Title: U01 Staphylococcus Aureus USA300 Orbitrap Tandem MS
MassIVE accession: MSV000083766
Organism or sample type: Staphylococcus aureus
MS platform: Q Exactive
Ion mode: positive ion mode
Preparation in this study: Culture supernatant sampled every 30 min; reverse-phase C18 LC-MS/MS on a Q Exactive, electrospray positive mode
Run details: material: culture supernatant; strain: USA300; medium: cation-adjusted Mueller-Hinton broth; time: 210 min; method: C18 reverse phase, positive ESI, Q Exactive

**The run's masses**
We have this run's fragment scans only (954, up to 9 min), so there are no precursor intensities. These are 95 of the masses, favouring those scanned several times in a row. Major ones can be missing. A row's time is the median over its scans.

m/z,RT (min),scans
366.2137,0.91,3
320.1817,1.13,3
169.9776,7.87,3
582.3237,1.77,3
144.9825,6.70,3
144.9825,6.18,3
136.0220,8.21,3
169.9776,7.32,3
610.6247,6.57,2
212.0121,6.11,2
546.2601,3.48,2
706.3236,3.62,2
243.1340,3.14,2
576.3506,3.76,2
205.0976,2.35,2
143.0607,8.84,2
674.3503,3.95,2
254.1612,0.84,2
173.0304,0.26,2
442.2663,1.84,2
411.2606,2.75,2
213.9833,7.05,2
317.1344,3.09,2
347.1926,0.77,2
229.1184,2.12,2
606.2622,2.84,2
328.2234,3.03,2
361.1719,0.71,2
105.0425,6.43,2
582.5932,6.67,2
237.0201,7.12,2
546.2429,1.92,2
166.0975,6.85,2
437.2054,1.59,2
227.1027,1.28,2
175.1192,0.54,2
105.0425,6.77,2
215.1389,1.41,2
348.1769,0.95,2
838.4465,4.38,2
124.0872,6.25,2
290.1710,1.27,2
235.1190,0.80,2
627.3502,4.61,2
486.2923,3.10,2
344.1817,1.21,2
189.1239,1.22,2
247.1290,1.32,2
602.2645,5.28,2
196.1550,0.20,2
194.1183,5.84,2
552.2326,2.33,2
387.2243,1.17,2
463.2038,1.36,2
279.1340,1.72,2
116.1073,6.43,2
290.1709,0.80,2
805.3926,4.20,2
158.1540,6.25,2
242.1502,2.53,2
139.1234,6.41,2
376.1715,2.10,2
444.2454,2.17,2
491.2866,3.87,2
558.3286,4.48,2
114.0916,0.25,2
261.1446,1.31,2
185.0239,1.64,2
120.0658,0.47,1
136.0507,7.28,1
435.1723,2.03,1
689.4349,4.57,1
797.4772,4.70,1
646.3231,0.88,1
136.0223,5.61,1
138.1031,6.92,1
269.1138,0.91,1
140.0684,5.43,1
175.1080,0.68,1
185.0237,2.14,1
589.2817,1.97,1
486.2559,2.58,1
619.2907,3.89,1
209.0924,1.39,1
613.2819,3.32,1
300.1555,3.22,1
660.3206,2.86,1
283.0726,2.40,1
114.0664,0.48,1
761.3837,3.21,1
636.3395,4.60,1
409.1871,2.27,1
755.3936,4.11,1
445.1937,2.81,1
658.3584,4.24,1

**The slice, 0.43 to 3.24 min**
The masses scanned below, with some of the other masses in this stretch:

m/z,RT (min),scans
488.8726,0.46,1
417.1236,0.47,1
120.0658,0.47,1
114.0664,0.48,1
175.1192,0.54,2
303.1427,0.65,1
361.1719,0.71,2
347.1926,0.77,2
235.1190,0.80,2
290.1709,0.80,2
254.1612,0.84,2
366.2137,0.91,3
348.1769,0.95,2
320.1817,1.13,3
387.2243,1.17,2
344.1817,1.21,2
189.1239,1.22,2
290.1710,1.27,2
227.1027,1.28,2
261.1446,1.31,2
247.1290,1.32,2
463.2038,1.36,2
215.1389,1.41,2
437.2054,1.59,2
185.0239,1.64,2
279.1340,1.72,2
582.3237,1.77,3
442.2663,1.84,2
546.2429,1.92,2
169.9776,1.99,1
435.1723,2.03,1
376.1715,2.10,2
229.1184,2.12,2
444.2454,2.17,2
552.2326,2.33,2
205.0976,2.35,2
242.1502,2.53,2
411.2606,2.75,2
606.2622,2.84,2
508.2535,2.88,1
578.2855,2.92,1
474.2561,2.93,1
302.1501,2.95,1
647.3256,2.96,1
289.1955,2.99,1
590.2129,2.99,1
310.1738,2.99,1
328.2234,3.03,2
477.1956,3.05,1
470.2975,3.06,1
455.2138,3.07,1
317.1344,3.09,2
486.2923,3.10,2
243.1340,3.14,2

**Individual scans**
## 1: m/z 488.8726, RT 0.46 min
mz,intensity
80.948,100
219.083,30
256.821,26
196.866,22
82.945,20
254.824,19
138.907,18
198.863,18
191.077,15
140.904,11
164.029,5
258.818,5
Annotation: Likely inorganic or metal-containing ion.

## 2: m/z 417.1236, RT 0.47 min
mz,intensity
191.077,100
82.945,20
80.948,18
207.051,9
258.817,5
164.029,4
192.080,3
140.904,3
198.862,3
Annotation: Tentative formulas, best first: C19H21N4O5S+, score 0.10. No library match.

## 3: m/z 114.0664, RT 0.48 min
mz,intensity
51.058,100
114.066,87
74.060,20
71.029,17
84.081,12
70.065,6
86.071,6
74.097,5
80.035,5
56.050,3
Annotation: Ion formula probably C4H8N3O+. Some main peaks are unassigned, so the spectrum may be mixed.

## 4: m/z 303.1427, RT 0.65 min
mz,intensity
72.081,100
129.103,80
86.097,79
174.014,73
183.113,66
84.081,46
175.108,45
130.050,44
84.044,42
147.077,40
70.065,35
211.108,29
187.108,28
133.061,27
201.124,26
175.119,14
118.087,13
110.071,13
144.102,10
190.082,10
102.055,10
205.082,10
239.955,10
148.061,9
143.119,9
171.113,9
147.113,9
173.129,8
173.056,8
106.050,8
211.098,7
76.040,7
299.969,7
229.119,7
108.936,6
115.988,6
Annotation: Fragments with one fitting formula: 171.113 C8H15N2O2+, 147.113 C6H15N2O2+, 147.077 C5H11N2O3+, 144.102 C7H14NO2+, 143.119 C7H15N2O+, 130.050 C5H8NO3+, 129.103 C6H13N2O+, 118.087 C5H12NO2+, 110.071 C5H8N3+, 106.050 C3H8NO3+, 102.055 C4H8NO2+, 86.097 C5H12N+, 84.081 C5H10N+, 84.044 C4H6NO+, 76.040 C2H6NO2+, 72.081 C4H10N+, 70.065 C4H8N+. Possible markers: 86.097 (leucine or isoleucine immonium), 84.081 (lysine or pipecolate immonium), 84.044 (glutamate or glutamine fragment). No formula scored well. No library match.

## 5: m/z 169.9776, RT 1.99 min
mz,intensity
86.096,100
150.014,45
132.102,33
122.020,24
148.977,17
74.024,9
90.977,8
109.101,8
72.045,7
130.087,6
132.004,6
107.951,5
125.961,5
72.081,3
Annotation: Fragments with one fitting formula: 74.024 C2H4NO2+. No formula scored well. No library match.

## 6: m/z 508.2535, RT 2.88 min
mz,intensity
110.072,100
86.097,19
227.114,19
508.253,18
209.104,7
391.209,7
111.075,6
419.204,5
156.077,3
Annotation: C22H34N7O7+; most likely C22H33N7O7 as [M+H]+. No structure assigned.
Candidates for C22H33N7O7 [M+H]+, with the chance of each:
  CCC(C)C(NC(=O)CNC(=O)C1CCC(=O)N1)C(=O)NC(Cc1cnc[nH]1)C(=O)NC(C)C(=O)O (in silico): 0.21
  other: 0.79
Annotated peaks:
  508.253: C22H34N7O7+ (precursor)
  419.204: C19H27N6O5+ (loss of C3H7NO2)
  391.209: C18H27N6O4+
  227.114: C9H15N4O3+
  209.104: C9H13N4O2+
  110.072: C5H8N3+
  86.097: C5H12N+

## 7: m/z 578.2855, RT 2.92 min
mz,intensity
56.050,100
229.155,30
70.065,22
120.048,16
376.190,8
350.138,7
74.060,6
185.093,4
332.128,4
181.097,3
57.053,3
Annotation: C24H44N5O9S+; most likely C24H43N5O9S as [M+H]+. No structure assigned.
Candidates for C24H43N5O9S [M+H]+, with the chance of each:
  CC(C)CC(NC(=O)C1CCCN1C(=O)C(CCS(C)=O)NC(=O)C(NC(=O)C(N)C(C)O)C(C)O)C(=O)O (in silico): 0.10
  CCC(C)C(NC(=O)C1CCCN1C(=O)C(CCS(C)=O)NC(=O)C(NC(=O)C(N)C(C)O)C(C)O)C(=O)O (in silico): 0.03
  other: 0.87
Annotated peaks:
  376.190: C16H30N3O5S+
  350.138: C13H24N3O6S+
  229.155: C11H21N2O3+
  185.093: C8H13N2O3+
  120.048: C4H10NOS+
  74.060: C3H8NO+
  70.065: C4H8N+
  56.050: C3H6N+

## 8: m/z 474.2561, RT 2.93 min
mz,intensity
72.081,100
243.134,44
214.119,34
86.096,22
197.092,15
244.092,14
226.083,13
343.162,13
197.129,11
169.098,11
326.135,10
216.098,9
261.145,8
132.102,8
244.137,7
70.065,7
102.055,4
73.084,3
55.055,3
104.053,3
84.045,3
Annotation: C20H36N5O8+; most likely C20H35N5O8 as [M+H]+. No structure assigned.
Annotated peaks:
  343.162: C14H23N4O6+
  326.135: C14H20N3O6+
  261.145: C11H21N2O5+
  244.092: C9H14N3O5+
  243.134: C11H19N2O4+
  226.083: C9H12N3O4+
  216.098: C8H14N3O4+
  214.119: C9H16N3O3+
  197.129: C10H17N2O2+
  197.092: C9H13N2O3+
  169.098: C8H13N2O2+
  132.102: C6H14NO2+
  86.096: C5H12N+
  72.081: C4H10N+
  70.065: C4H8N+

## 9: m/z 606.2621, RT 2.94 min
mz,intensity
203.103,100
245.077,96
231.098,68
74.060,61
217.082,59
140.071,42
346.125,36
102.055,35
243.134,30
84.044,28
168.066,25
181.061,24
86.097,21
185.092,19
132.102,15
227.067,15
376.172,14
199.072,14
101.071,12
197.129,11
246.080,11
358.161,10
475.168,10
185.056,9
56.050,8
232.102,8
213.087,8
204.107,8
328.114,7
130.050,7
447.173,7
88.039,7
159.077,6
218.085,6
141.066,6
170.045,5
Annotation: C24H40N5O13+; most likely C24H39N5O13 as [M+H]+. No structure assigned.
Annotated peaks:
  475.168: C18H27N4O11+
  447.173: C17H27N4O10+
  376.172: C15H26N3O8+
  358.161: C15H24N3O7+
  346.125: C13H20N3O8+
  328.114: C13H18N3O7+
  245.077: C9H13N2O6+
  243.134: C11H19N2O4+
  231.098: C9H15N2O5+
  227.067: C9H11N2O5+
  217.082: C8H13N2O5+
  213.087: C9H13N2O4+
  203.103: C8H15N2O4+
  199.072: C8H11N2O4+
  197.129: C10H17N2O2+
  185.092: C8H13N2O3+
  185.056: C7H9N2O4+
  181.061: C8H9N2O3+
  170.045: C7H8NO4+
  168.066: C8H10NO3+
  159.077: C6H11N2O3+
  141.066: C6H9N2O2+
  140.071: C7H10NO2+
  132.102: C6H14NO2+
  130.050: C5H8NO3+
  102.055: C4H8NO2+
  101.071: C4H9N2O+
  88.039: C3H6NO2+
  86.097: C5H12N+
  84.044: C4H6NO+
  74.060: C3H8NO+
  56.050: C3H6N+

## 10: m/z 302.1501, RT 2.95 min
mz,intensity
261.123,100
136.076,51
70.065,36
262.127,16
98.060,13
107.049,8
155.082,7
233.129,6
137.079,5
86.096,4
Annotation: Ion formula probably C16H20N3O3+.
Annotated peaks:
  261.123: C14H17N2O3+ (loss of C2H3N)
  233.129: C13H17N2O2+ (loss of C3H3NO)
  155.082: C7H11N2O2+
  136.076: C8H10NO+
  107.049: C7H7O+
  98.060: C5H8NO+
  70.065: C4H8N+

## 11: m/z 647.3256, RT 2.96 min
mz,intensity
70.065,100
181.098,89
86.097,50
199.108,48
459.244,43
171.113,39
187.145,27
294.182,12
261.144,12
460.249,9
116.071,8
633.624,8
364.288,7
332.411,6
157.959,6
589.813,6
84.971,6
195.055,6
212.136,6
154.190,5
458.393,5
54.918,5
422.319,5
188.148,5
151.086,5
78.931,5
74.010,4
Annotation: C27H47N6O12+; most likely C27H46N6O12 as [M+H]+. No structure assigned.
Annotated peaks:
  294.182: C15H24N3O3+
  261.144: C11H21N2O5+
  212.136: C5H18N5O4+
  199.108: C9H15N2O3+
  195.055: C12H7N2O+
  187.145: C9H19N2O2+
  181.098: C9H13N2O2+
  171.113: C8H15N2O2+
  151.086: C8H11N2O+
  116.071: C5H10NO2+
  86.097: C5H12N+
  70.065: C4H8N+

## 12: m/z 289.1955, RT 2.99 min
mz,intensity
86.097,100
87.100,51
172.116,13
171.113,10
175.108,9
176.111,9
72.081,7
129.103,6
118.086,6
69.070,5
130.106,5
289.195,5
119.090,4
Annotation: C13H26N3O4+; most likely C13H25N3O4 as [M+H]+. No structure assigned. The selected precursor is its M+1 isotope peak.

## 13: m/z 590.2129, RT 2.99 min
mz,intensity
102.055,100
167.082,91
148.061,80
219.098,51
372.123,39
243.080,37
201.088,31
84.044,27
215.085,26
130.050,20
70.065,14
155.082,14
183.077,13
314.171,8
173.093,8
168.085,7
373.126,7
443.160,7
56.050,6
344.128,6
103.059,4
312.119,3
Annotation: C23H36N5O11S+; most likely C23H35N5O11S as [M+H]+. No structure assigned. Likely class: Polypeptides.
Candidates for C23H35N5O11S [M+H]+, with the chance of each:
  CSCCC(NC(=O)C1CCC(=O)N1)C(=O)NC(CCC(=O)O)C(=O)NC(C)C(=O)NC(CCC(=O)O)C(=O)O (in silico): 0.23
  other: 0.77
Annotated peaks:
  372.123: C15H22N3O6S+
  314.171: C14H24N3O5+
  219.098: C8H15N2O5+
  201.088: C8H13N2O4+
  183.077: C8H11N2O3+
  173.093: C7H13N2O3+
  167.082: C8H11N2O2+
  155.082: C7H11N2O2+
  148.061: C5H10NO4+
  130.050: C5H8NO3+
  102.055: C4H8NO2+
  84.044: C4H6NO+
  70.065: C4H8N+
  56.050: C3H6N+

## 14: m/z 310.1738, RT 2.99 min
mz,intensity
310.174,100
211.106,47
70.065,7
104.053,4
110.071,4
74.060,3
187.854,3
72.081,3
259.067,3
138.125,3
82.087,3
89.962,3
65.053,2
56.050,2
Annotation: C13H25N3NaO4+; most likely C13H25N3O4 as [M+Na]+. No structure assigned.
Annotated peaks:
  310.174: C13H25N3NaO4+ (precursor)
  211.106: C8H16N2NaO3+ (loss of C5H9NO)
  138.125: C7H17NNa+
  110.071: C5H8N3+
  74.060: C3H8NO+
  72.081: C4H10N+
  70.065: C4H8N+
  56.050: C3H6N+

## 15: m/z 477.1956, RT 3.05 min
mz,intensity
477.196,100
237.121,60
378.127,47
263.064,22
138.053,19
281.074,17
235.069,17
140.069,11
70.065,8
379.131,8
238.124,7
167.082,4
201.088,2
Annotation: C20H30N4NaO8+; most likely C20H30N4O8 as [M+Na]+. No structure assigned.
Candidates for C20H30N4O8 [M+Na]+, with the chance of each:
  CC(C)C(NC(=O)C1CCCN1C(=O)C(CCC(=O)O)NC(=O)C1CCC(=O)N1)C(=O)O (in silico): 0.21
  other: 0.79
Annotated peaks:
  477.196: C20H30N4NaO8+ (precursor)
  378.127: C15H21N3NaO7+ (loss of C5H9NO)
  263.064: C10H12N2NaO5+
  237.121: C10H18N2NaO3+
  235.069: C9H12N2NaO4+
  167.082: C8H11N2O2+
  140.069: C5H11NNaO2+
  138.053: C5H9NNaO2+
  70.065: C4H8N+

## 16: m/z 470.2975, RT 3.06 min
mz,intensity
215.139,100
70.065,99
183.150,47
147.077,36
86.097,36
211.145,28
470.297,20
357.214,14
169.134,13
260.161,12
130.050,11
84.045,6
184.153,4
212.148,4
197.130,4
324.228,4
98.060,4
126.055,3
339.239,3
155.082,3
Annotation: C22H40N5O6+; most likely C22H39N5O6 as [M+H]+. No structure assigned.
Annotated peaks:
  470.297: C22H40N5O6+ (precursor)
  357.214: C16H29N4O5+
  324.228: C17H30N3O3+
  260.161: C11H22N3O4+
  215.139: C10H19N2O3+
  211.145: C11H19N2O2+
  197.130: C10H17N2O2+
  183.150: C10H19N2O+
  169.134: C9H17N2O+
  147.077: C5H11N2O3+
  130.050: C5H8NO3+
  86.097: C5H12N+
  84.045: C4H6NO+
  70.065: C4H8N+

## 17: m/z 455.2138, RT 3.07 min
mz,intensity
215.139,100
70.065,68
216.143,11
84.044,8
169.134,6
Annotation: Appears at about the same time as scan 15, and the two masses fit one molecule, C20H30N4O8, as [M+Na]+ there and [M+H]+ here. The ion is then C20H31N4O8+.
Annotated peaks:
  215.139: C10H19N2O3+
  169.134: C9H17N2O+
  84.044: C4H6NO+
  70.065: C4H8N+

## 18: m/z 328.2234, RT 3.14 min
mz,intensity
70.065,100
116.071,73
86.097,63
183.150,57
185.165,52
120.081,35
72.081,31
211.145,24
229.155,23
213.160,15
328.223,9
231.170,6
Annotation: C16H30N3O4+; most likely C16H29N3O4 as [M+H]+. No structure assigned. Likely class: Carboxylic acids and derivatives.
Candidates for C16H29N3O4 [M+H]+, with the chance of each:
  Ile-Val-Pro, CCC(C)C(N)C(=O)NC(C(=O)N1CCCC1C(=O)O)C(C)C: 0.14
  Leu-Val-Pro, CC(C)CC(N)C(=O)NC(C(=O)N1CCCC1C(=O)O)C(C)C: 0.06
  Val-Ile-Pro, CCC(C)C(NC(=O)C(N)C(C)C)C(=O)N1CCCC1C(=O)O: 0.06
  other: 0.74
Annotated peaks:
  328.223: C16H30N3O4+ (precursor)
  231.170: C11H23N2O3+ (loss of C5H7NO)
  229.155: C11H21N2O3+ (loss of C5H9NO)
  213.160: C11H21N2O2+
  211.145: C11H19N2O2+
  185.165: C10H21N2O+
  183.150: C10H19N2O+
  120.081: C8H10N+
  116.071: C5H10NO2+
  86.097: C5H12N+
  72.081: C4H10N+
  70.065: C4H8N+

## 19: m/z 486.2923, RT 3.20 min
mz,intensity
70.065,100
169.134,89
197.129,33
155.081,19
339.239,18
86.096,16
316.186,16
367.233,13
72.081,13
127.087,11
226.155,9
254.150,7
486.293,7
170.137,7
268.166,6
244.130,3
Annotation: C22H40N5O7+; most likely C22H39N5O7 as [M+H]+. No structure assigned. Likely class: Polypeptides.
Annotated peaks:
  486.293: C22H40N5O7+ (precursor)
  367.233: C18H31N4O4+
  316.186: C14H26N3O5+
  268.166: C13H22N3O3+
  254.150: C12H20N3O3+
  226.155: C11H20N3O2+
  197.129: C10H17N2O2+
  169.134: C9H17N2O+
  155.081: C7H11N2O2+
  127.087: C6H11N2O+
  86.096: C5H12N+
  72.081: C4H10N+
  70.065: C4H8N+

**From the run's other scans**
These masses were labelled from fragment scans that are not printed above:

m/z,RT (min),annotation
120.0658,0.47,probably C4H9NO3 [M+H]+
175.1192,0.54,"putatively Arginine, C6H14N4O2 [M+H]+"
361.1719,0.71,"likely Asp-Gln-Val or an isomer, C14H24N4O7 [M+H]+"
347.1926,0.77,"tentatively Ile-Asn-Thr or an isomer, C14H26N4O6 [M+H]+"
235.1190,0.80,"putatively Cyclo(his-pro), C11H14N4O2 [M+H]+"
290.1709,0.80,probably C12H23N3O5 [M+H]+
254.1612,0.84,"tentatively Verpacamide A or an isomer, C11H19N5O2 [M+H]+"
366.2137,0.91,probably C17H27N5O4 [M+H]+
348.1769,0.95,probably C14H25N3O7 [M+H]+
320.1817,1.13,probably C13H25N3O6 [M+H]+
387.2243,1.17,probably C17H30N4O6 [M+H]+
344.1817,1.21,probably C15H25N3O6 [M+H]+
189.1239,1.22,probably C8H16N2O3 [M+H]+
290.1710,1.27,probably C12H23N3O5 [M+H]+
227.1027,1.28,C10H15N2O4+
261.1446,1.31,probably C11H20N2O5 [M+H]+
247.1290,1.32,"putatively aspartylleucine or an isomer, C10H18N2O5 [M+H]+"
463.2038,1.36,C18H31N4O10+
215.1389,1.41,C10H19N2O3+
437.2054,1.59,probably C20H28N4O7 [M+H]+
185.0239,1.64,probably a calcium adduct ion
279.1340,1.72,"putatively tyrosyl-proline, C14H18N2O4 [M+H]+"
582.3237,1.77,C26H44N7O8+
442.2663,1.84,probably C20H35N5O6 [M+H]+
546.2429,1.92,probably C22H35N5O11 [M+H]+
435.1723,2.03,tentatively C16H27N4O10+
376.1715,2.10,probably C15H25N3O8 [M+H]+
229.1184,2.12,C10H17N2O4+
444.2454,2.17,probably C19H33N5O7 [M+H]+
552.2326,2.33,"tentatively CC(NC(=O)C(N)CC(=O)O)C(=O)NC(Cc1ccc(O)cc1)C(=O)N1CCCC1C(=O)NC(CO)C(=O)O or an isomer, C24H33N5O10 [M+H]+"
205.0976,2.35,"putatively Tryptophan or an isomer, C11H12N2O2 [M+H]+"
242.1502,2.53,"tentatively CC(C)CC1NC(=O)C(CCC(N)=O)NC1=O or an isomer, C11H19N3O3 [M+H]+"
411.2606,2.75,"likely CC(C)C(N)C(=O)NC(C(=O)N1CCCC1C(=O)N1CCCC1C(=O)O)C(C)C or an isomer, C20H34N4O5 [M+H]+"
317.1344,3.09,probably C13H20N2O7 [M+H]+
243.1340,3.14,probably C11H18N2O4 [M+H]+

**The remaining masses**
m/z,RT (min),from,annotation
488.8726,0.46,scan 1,probably an inorganic or metal-containing ion
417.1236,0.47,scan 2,unknown
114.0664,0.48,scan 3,tentatively C4H8N3O+ (the spectrum may be mixed)
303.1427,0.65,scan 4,unknown
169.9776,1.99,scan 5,unknown
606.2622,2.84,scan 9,probably C24H39N5O13 [M+H]+
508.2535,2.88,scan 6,probably C22H33N7O7 [M+H]+
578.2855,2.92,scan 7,probably C24H43N5O9S [M+H]+
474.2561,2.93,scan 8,probably C20H35N5O8 [M+H]+
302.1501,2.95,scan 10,tentatively C16H20N3O3+
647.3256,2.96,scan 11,probably C27H46N6O12 [M+H]+
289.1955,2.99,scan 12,perhaps an isotope peak of C13H26N3O4+
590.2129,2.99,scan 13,probably C23H35N5O11S [M+H]+
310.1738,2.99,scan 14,probably C13H25N3O4 [M+Na]+
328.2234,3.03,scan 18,probably C16H29N3O4 [M+H]+
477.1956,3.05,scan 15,probably C20H30N4O8 [M+Na]+
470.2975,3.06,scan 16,probably C22H39N5O6 [M+H]+
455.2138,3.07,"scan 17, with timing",probably [M+H]+ of the molecule that gives 477.1956 (C20H30N4O8)
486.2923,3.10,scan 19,probably C22H39N5O7 [M+H]+

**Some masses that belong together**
- At 3.05 min, 2 masses probably come from one molecule, C20H30N4O8: 477.1956 [M+Na]+ and 455.2138 [M+H]+.